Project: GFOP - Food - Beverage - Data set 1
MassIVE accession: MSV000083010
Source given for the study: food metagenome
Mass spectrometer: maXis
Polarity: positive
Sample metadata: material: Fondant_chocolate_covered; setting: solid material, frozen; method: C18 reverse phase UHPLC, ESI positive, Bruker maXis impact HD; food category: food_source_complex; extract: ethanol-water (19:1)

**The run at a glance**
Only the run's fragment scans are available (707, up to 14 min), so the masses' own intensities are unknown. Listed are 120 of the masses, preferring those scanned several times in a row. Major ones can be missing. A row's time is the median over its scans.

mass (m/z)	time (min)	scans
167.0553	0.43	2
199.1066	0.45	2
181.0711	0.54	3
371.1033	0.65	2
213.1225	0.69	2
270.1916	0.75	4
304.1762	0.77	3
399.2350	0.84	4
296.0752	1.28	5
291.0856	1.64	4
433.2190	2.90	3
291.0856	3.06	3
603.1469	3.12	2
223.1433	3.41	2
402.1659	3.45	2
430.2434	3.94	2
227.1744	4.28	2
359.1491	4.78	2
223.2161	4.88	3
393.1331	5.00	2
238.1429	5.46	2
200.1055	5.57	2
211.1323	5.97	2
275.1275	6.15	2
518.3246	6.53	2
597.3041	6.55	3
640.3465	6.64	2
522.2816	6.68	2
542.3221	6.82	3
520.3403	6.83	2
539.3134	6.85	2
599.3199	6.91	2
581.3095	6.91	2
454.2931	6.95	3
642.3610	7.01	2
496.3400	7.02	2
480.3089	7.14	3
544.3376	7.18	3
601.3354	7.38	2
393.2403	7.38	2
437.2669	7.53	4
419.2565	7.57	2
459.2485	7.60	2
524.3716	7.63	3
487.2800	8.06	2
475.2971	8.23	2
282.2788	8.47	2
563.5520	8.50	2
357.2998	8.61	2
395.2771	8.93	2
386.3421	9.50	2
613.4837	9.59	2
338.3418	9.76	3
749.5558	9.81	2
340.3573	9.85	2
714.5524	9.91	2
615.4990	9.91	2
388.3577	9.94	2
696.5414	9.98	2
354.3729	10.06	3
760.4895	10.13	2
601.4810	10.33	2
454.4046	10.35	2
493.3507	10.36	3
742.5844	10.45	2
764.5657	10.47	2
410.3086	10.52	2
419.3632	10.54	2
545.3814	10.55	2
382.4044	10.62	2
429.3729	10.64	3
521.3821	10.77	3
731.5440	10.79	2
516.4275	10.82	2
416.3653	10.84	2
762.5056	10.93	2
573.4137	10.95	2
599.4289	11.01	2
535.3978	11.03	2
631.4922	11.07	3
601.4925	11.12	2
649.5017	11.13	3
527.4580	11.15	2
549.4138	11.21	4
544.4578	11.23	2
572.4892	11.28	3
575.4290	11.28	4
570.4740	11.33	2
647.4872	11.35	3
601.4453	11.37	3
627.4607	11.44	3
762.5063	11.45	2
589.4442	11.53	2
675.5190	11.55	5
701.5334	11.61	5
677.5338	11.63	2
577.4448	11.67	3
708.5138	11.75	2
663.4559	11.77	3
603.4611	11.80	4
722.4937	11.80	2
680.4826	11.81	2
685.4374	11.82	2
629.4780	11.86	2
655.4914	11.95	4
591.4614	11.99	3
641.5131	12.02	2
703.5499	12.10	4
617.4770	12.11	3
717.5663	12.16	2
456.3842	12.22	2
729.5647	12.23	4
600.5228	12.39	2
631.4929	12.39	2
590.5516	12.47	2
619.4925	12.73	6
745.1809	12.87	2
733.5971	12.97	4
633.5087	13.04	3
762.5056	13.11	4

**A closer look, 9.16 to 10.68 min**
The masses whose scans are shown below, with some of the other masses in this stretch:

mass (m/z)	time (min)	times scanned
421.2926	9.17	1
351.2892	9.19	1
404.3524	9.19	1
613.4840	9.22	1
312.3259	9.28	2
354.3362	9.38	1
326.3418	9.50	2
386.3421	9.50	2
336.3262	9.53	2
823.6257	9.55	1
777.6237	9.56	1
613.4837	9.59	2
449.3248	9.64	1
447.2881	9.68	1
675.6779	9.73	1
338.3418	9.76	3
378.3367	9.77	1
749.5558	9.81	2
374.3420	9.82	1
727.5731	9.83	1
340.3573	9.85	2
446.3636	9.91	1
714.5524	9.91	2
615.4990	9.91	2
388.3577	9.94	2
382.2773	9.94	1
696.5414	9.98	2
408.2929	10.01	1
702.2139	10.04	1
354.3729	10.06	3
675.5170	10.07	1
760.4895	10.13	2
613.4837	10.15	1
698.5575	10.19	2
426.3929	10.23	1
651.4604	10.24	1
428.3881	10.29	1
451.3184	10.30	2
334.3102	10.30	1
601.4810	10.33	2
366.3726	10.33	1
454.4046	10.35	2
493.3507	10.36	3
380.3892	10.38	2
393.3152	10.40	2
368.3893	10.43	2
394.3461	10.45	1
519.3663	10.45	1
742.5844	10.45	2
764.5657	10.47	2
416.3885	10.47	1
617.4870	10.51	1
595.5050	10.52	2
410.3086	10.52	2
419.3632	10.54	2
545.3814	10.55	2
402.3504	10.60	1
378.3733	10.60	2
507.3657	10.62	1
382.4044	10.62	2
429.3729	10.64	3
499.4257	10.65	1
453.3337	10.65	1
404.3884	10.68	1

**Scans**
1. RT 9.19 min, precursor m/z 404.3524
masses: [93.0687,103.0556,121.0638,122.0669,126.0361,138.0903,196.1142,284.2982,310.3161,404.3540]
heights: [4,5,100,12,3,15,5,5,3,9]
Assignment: Ion C26H46NO2+, likely [M+H]+ of C26H45NO2; structure open.

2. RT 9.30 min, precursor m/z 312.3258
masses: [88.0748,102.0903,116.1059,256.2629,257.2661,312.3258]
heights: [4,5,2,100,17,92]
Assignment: Ion C20H42NO+, likely [M+H]+ of C20H41NO; structure open.
Possible structures for C20H41NO [M+H]+ (probability): 0.09 Palmitamide, N-isobutyl-, CCCCCCCCCCCCCCCC(=O)NCC(C)C; 0.08 N-butylhexadecanamide, CCCCCCCCCCCCCCCC(=O)NCCCC; 0.83 not listed

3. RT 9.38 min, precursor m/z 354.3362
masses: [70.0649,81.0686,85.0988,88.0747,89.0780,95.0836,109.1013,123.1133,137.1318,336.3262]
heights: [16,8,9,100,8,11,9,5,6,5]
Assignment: Assigned product ions: 95.0836 C7H11+, 88.0747 C4H10NO+. Level 3: related to the [M+H]+ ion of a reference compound, CCCCCCCCCCCCCCCCCC(=O)NC(C)C(=O)O, with +CH2 -O (-1.9793 Da). Ion C22H44NO2+, neutral C22H43NO2. The link is tentative.

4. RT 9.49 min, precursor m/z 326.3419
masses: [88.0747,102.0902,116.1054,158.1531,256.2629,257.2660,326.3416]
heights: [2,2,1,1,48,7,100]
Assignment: Ranked ion formulas (unconfirmed): C21H44NO+ 0.89. The first would be C21H43NO as [M+H]+. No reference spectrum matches.

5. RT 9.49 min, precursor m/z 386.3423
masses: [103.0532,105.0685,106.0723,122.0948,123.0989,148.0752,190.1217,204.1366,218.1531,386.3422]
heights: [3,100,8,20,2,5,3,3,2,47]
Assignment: Tentatively the lipid FA 18:1 amide of phenethylamine (C26H43NO, [M+H]+).

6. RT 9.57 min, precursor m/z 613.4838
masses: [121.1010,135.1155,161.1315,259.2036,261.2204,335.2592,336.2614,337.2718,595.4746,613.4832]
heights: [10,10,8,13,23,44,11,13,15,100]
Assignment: Fragments with one fitting formula: 161.1315 C12H17+, 135.1155 C10H15+, 121.1010 C9H13+. No formula scored well. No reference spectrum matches.

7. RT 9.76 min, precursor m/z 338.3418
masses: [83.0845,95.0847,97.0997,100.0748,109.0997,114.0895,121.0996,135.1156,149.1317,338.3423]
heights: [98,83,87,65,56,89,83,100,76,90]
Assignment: C22H43NO, seen as [M+H]+: FA 22:1 amide. Double-bond position and branching are not determined.

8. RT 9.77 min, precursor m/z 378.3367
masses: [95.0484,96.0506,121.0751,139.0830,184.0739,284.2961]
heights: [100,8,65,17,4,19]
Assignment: Best ion formula, uncertain: C24H44NO2+.

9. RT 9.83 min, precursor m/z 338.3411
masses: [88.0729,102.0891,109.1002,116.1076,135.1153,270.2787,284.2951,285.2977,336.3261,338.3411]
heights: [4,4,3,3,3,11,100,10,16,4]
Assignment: The ion is C22H44NO+. This scan alone may not settle the call.

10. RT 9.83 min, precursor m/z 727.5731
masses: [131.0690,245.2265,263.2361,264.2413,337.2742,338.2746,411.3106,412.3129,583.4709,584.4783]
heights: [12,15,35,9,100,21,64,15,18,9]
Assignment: Tentatively the lipid SM 34:0;O2 (C39H81N2O6P, [M+Na]+). This ion alone may not settle the call.

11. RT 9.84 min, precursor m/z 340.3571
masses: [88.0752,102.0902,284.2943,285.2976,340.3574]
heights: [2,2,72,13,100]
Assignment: Ranked ion formulas (unconfirmed): C22H46NO+ 0.82. The first would be C22H45NO as [M+H]+. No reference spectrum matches.

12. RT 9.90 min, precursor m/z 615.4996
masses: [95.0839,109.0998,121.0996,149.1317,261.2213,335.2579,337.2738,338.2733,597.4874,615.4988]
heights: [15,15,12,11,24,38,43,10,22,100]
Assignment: Fragments with one fitting formula: 149.1317 C11H17+, 121.0996 C9H13+, 109.0998 C8H13+. No formula scored well. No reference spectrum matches.

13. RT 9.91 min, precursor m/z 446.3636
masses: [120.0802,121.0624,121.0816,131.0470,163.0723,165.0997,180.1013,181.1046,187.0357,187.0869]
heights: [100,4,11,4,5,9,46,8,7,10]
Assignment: Fragments with one fitting formula: 120.0802 C8H10N+. Often a marker: 120.0802 (phenylalanine immonium); isomers are possible. No formula scored well. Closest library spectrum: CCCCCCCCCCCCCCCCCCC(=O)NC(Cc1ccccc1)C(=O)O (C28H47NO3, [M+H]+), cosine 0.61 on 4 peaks; too weak to name it.

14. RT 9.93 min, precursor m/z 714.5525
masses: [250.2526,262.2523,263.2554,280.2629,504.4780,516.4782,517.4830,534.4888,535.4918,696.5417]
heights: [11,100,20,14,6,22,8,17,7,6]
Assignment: Tentatively the lipid HexCer 34:2;O3 (C40H75NO9, [M+H]+).

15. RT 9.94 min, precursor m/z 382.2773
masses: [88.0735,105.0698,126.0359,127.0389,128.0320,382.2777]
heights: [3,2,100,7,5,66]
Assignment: Ranked ion formulas (unconfirmed): C22H40NO2S+ 0.29. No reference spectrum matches.

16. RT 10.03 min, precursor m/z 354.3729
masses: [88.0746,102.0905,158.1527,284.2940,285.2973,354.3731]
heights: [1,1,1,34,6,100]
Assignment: Ranked ion formulas (unconfirmed): C23H48NO+ 0.84. The first would be C23H47NO as [M+H]+. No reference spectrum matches.

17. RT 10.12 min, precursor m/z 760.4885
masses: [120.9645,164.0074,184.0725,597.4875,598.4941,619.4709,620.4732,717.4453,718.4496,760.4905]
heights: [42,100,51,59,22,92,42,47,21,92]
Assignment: Fragment formulas: 717.4453 C41H66O8P+, 619.4709 C41H63O4+, 184.0725 C5H15NO4P+. Precursor ion composition C43H71NO8P+; no structure assigned.

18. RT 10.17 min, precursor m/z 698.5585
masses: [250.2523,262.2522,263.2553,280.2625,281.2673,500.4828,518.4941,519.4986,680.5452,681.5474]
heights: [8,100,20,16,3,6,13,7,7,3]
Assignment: Ion C40H76NO8+, likely [M+H]+ of C40H75NO8; structure open.

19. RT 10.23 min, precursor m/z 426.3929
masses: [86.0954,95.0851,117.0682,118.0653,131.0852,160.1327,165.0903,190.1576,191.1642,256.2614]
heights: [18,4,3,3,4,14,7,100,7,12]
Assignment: Fragments with one fitting formula: 160.1327 C8H18NO2+, 86.0954 C5H12N+. Often a marker: 86.0954 (leucine or isoleucine immonium); isomers are possible. Ranked ion formulas (unconfirmed): C26H52NO3+ 0.83. The first would be C26H51NO3 as [M+H]+. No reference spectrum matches.

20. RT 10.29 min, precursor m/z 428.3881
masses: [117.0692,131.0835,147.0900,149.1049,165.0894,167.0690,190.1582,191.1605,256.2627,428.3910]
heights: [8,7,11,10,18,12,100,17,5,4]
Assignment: Fragments with one fitting formula: 147.0900 C9H11N2+, 117.0692 C9H9+. Ranked ion formulas (unconfirmed): C29H50NO+ 0.44. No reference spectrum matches.

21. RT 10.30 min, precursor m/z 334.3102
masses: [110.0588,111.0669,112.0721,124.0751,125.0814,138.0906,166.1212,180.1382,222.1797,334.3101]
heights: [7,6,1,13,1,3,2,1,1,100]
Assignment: Formula only (level 4): ion C22H40NO+; adduct uncertain.

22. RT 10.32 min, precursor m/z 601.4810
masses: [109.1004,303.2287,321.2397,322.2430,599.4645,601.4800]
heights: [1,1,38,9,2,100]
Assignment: Ranked ion formulas (unconfirmed): C33H65N2O7+ 0.24. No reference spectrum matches.

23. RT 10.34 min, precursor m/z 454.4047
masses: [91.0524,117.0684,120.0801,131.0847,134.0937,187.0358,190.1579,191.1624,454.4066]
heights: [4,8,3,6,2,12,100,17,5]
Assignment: Peaks explained: 190.1579 C13H20N+, 131.0847 C10H11+, 117.0684 C9H9+. Best ion formula, uncertain: C31H52NO+.
Possible structures for C31H51NO [M+H]+ (probability): 0.10 CCCCCCCCC=CCCCCCCCC(=O)NC(=Cc1ccccc1)CCCCC (in silico); 0.90 not listed

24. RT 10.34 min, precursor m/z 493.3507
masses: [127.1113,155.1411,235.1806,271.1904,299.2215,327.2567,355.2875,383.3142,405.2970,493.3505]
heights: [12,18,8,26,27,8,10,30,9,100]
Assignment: Fragments with one fitting formula: 127.1113 C8H15O+. No formula scored well. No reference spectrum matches.

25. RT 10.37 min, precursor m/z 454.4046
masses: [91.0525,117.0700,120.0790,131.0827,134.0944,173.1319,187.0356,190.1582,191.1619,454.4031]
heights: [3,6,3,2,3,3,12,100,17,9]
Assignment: Best ion formula, uncertain: C31H52NO+.
Possible structures for C31H51NO [M+H]+ (probability): 0.10 CCCCCCCCC=CCCCCCCCC(=O)NC(=Cc1ccccc1)CCCCC (in silico); 0.90 not listed

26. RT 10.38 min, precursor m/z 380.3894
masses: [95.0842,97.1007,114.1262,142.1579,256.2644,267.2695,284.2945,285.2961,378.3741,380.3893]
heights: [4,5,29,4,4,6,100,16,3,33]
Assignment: The ion is C25H50NO+. This scan alone may not settle the call.

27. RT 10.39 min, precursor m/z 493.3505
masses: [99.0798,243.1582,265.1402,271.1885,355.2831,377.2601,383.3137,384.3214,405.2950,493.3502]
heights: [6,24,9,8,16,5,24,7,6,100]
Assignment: No formula scored well. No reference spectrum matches.

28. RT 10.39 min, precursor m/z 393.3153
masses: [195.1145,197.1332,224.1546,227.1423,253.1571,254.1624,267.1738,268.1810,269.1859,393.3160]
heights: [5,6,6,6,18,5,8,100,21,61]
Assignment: Ranked ion formulas (unconfirmed): C28H41O+ 0.76. Assuming C28H41O+: peaks explained: 267.1738 C19H23O+, 253.1571 C18H21O+, 227.1423 C16H19O+, 195.1145 C15H15+. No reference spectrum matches.

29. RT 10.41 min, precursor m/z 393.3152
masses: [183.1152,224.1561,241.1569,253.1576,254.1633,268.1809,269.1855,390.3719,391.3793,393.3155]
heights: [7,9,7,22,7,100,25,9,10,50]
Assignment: Ranked ion formulas (unconfirmed): C28H41O+ 0.69. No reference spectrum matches.

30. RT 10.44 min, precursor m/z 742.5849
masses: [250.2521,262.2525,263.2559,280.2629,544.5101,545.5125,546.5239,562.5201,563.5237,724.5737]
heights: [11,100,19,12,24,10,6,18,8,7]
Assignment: Precursor loses C6H12O6 to 562.5201. The ion is C42H80NO9+. This scan alone may not settle the call.

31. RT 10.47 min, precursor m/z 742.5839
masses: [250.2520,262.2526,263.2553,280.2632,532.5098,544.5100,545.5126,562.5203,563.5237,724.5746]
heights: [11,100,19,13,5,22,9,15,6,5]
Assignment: The ion is C42H80NO9+. This scan alone may not settle the call.

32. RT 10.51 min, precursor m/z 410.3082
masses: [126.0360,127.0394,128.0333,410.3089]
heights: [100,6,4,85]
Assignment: Ranked ion formulas (unconfirmed): C24H44NO2S+ 0.54. The first would be C24H43NO2S as [M+H]+. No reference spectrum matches.

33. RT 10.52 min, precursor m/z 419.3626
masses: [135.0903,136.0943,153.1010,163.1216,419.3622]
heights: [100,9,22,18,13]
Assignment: Ion C26H47N2O2+, likely [M+H]+ of C26H46N2O2; structure open.
Possible structures for C26H46N2O2 [M+H]+ (probability): 0.46 (3,5,6-trimethylpyrazin-2-yl)methyl octadecanoate, CCCCCCCCCCCCCCCCCC(=O)OCc1nc(C)c(C)nc1C; 0.08 2-(2,4-diaminophenyl)ethyl octadecanoate, CCCCCCCCCCCCCCCCCC(=O)OCCc1ccc(N)cc1N; 0.46 not listed

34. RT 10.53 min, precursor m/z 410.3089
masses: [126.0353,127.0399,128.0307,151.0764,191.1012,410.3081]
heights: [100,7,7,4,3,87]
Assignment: Ranked ion formulas (unconfirmed): C24H44NO2S+ 0.57. The first would be C24H43NO2S as [M+H]+. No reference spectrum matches.

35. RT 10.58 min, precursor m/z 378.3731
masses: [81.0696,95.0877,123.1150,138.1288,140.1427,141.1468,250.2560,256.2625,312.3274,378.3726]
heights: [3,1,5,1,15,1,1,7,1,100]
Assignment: Tentatively the lipid FA 20:1 amide of piperidine (C25H47NO, [M+H]+). This scan alone may not settle the call.

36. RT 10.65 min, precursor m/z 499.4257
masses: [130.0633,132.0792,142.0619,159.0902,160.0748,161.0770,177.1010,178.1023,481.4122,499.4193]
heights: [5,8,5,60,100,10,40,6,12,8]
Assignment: [M+H]+ of N-behenoyl-5-hydroxytryptamide (C32H54N2O2); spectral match. CCCCCCCCCCCCCCCCCCCCCC(=O)NCCc1c[nH]c2ccc(O)cc12 Chain, branch and double-bond positions are not determined.

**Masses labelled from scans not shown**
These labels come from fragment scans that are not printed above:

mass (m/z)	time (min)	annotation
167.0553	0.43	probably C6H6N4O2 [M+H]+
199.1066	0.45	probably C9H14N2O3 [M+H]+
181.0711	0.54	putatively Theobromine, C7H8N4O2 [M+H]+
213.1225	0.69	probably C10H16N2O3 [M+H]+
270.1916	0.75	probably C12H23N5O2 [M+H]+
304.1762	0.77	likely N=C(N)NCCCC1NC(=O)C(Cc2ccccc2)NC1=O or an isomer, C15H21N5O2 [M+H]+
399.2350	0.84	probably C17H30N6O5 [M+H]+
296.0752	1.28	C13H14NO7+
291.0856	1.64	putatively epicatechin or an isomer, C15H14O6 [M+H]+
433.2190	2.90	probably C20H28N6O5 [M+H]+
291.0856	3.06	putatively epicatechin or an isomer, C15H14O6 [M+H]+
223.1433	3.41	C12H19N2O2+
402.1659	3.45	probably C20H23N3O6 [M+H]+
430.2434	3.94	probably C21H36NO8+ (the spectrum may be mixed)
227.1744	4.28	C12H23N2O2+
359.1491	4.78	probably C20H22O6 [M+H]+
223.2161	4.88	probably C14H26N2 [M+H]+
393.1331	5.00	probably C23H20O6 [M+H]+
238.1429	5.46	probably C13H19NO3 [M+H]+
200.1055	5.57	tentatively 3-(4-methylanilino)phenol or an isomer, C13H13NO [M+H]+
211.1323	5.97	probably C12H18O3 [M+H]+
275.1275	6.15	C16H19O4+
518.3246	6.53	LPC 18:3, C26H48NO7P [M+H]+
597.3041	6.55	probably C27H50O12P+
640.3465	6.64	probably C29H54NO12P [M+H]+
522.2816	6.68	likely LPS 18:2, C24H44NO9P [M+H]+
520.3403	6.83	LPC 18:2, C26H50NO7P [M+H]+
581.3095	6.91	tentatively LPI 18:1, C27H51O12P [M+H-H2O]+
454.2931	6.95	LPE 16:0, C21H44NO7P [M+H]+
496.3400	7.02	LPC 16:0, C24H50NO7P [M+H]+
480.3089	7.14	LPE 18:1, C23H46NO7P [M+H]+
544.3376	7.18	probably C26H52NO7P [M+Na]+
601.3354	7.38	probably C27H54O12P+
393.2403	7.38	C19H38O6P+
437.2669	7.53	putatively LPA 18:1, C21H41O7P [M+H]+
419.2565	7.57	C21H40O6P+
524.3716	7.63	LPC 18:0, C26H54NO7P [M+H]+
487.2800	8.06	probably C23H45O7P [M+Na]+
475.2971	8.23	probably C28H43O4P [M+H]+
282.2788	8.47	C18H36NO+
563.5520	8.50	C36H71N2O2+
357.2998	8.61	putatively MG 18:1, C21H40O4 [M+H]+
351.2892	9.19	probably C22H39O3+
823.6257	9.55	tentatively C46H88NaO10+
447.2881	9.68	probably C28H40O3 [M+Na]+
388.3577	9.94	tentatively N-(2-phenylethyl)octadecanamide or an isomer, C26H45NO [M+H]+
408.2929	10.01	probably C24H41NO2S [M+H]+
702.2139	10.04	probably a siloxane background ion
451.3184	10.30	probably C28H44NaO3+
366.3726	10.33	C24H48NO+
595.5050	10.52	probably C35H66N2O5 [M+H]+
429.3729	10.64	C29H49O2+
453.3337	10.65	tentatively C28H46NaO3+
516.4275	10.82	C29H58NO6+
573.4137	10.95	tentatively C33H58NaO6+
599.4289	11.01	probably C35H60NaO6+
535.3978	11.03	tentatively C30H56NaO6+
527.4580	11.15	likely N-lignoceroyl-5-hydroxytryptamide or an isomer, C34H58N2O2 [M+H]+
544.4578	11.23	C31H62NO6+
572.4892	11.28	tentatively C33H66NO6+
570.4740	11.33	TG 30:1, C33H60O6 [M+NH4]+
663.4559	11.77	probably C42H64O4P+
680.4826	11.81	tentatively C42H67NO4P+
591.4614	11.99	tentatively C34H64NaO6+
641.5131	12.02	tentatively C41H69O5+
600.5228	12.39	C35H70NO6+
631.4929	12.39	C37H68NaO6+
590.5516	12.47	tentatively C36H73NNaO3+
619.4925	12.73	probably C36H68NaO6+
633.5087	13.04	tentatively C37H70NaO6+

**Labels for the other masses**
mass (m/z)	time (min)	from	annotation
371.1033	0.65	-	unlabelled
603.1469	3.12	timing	probably [2M+Na]+ of the molecule that gives 291.0856 (putatively epicatechin or an isomer)
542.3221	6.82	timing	probably [M+Na]+ of the molecule that gives 520.3403 (LPC 18:2)
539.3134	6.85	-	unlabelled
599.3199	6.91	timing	probably [M+H]+ of the molecule that gives 581.3095 (tentatively LPI 18:1)
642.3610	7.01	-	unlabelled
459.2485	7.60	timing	probably [M+Na]+ of the molecule that gives 437.2669 (putatively LPA 18:1)
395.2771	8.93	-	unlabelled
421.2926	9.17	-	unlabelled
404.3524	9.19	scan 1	probably C26H45NO2 [M+H]+
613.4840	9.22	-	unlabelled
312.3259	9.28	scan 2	probably C20H41NO [M+H]+
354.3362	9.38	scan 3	probably C22H43NO2 [M+H]+
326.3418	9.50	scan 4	unlabelled
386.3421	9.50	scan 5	tentatively FA 18:1 amide of phenethylamine, C26H43NO [M+H]+
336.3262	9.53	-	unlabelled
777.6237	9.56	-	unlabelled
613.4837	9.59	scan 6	unlabelled
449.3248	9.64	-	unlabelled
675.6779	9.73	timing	probably [2M+H]+ of the molecule that gives 338.3418 (putatively FA 22:1 amide), usually a lab contaminant
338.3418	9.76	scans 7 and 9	putatively FA 22:1 amide, C22H43NO [M+H]+, usually a lab contaminant
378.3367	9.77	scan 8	tentatively C24H44NO2+
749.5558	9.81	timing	probably [M+2Na-H]+ of the molecule that gives 727.5731 (tentatively SM 34:0;O2)
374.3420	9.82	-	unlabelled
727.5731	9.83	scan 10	tentatively SM 34:0;O2, C39H81N2O6P [M+Na]+
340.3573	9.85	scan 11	unlabelled
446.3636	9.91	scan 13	unlabelled
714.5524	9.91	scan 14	tentatively HexCer 34:2;O3, C40H75NO9 [M+H]+
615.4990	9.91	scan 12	unlabelled
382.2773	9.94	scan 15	unlabelled
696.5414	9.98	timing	probably [M+H-H2O]+ of the molecule that gives 714.5524 (tentatively HexCer 34:2;O3)
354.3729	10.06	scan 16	unlabelled
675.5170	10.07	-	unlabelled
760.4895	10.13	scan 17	C43H71NO8P+
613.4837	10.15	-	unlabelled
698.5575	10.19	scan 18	probably C40H75NO8 [M+H]+
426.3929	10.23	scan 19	unlabelled
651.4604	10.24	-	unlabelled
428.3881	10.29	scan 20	unlabelled
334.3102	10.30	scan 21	C22H40NO+
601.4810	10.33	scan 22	unlabelled
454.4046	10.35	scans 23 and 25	tentatively C31H52NO+
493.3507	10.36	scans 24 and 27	unlabelled
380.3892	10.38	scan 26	probably C25H50NO+
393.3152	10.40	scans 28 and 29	unlabelled
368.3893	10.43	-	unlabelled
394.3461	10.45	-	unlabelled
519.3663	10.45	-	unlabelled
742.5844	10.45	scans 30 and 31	probably C42H80NO9+
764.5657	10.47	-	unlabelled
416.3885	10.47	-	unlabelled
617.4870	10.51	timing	probably [M+Na]+ of the molecule that gives 595.5050 (C35H66N2O5)
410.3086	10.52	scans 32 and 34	unlabelled
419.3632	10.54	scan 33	probably C26H46N2O2 [M+H]+
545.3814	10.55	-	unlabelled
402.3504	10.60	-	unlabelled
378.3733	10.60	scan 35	tentatively FA 20:1 amide of piperidine, C25H47NO [M+H]+, usually a lab contaminant
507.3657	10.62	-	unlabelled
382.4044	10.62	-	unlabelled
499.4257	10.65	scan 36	putatively N-behenoyl-5-hydroxytryptamide or an isomer, C32H54N2O2 [M+H]+
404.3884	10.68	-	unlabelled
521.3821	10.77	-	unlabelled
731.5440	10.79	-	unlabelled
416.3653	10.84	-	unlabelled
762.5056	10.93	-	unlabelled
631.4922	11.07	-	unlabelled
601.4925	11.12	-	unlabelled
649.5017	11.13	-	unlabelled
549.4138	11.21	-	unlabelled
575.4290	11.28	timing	probably [M+Na]+ of the molecule that gives 570.4740 (TG 30:1)
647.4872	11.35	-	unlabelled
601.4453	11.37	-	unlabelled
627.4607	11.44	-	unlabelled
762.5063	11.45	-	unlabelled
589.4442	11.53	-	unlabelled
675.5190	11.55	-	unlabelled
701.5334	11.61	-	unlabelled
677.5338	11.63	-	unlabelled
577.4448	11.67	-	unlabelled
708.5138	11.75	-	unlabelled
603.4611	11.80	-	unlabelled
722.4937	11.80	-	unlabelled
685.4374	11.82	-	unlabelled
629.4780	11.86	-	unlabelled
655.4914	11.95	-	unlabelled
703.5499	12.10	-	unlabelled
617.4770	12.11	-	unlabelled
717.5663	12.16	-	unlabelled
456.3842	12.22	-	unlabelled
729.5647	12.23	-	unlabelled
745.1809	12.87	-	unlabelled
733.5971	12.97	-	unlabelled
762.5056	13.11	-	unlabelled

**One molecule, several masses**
- At 3.06 min, 2 masses probably come from one molecule, putatively epicatechin or an isomer (C15H14O6): 291.0856 [M+H]+ and 603.1469 [2M+Na]+.
- At 6.83 min, 2 masses probably come from one molecule, LPC 18:2 (C26H50NO7P): 520.3403 [M+H]+ and 542.3221 [M+Na]+.
- At 6.91 min, 2 masses probably come from one molecule, tentatively LPI 18:1 (C27H51O12P): 581.3095 [M+H-H2O]+ and 599.3199 [M+H]+.
- At 7.53 min, 2 masses probably come from one molecule, putatively LPA 18:1 (C21H41O7P): 437.2669 [M+H]+ and 459.2485 [M+Na]+.
- At 9.76 min, 2 masses probably come from one molecule, putatively FA 22:1 amide (C22H43NO), usually a lab contaminant: 338.3418 [M+H]+ and 675.6779 [2M+H]+.
- At 9.83 min, 2 masses probably come from one molecule, tentatively SM 34:0;O2 (C39H81N2O6P): 727.5731 [M+Na]+ and 749.5558 [M+2Na-H]+.
- At 9.91 min, 2 masses probably come from one molecule, tentatively HexCer 34:2;O3 (C40H75NO9): 714.5524 [M+H]+ and 696.5414 [M+H-H2O]+.
- At 10.52 min, 2 masses probably come from one molecule, C35H66N2O5: 595.5050 [M+H]+ and 617.4870 [M+Na]+.
- At 11.33 min, 2 masses probably come from one molecule, TG 30:1 (C33H60O6): 570.4740 [M+NH4]+ and 575.4290 [M+Na]+.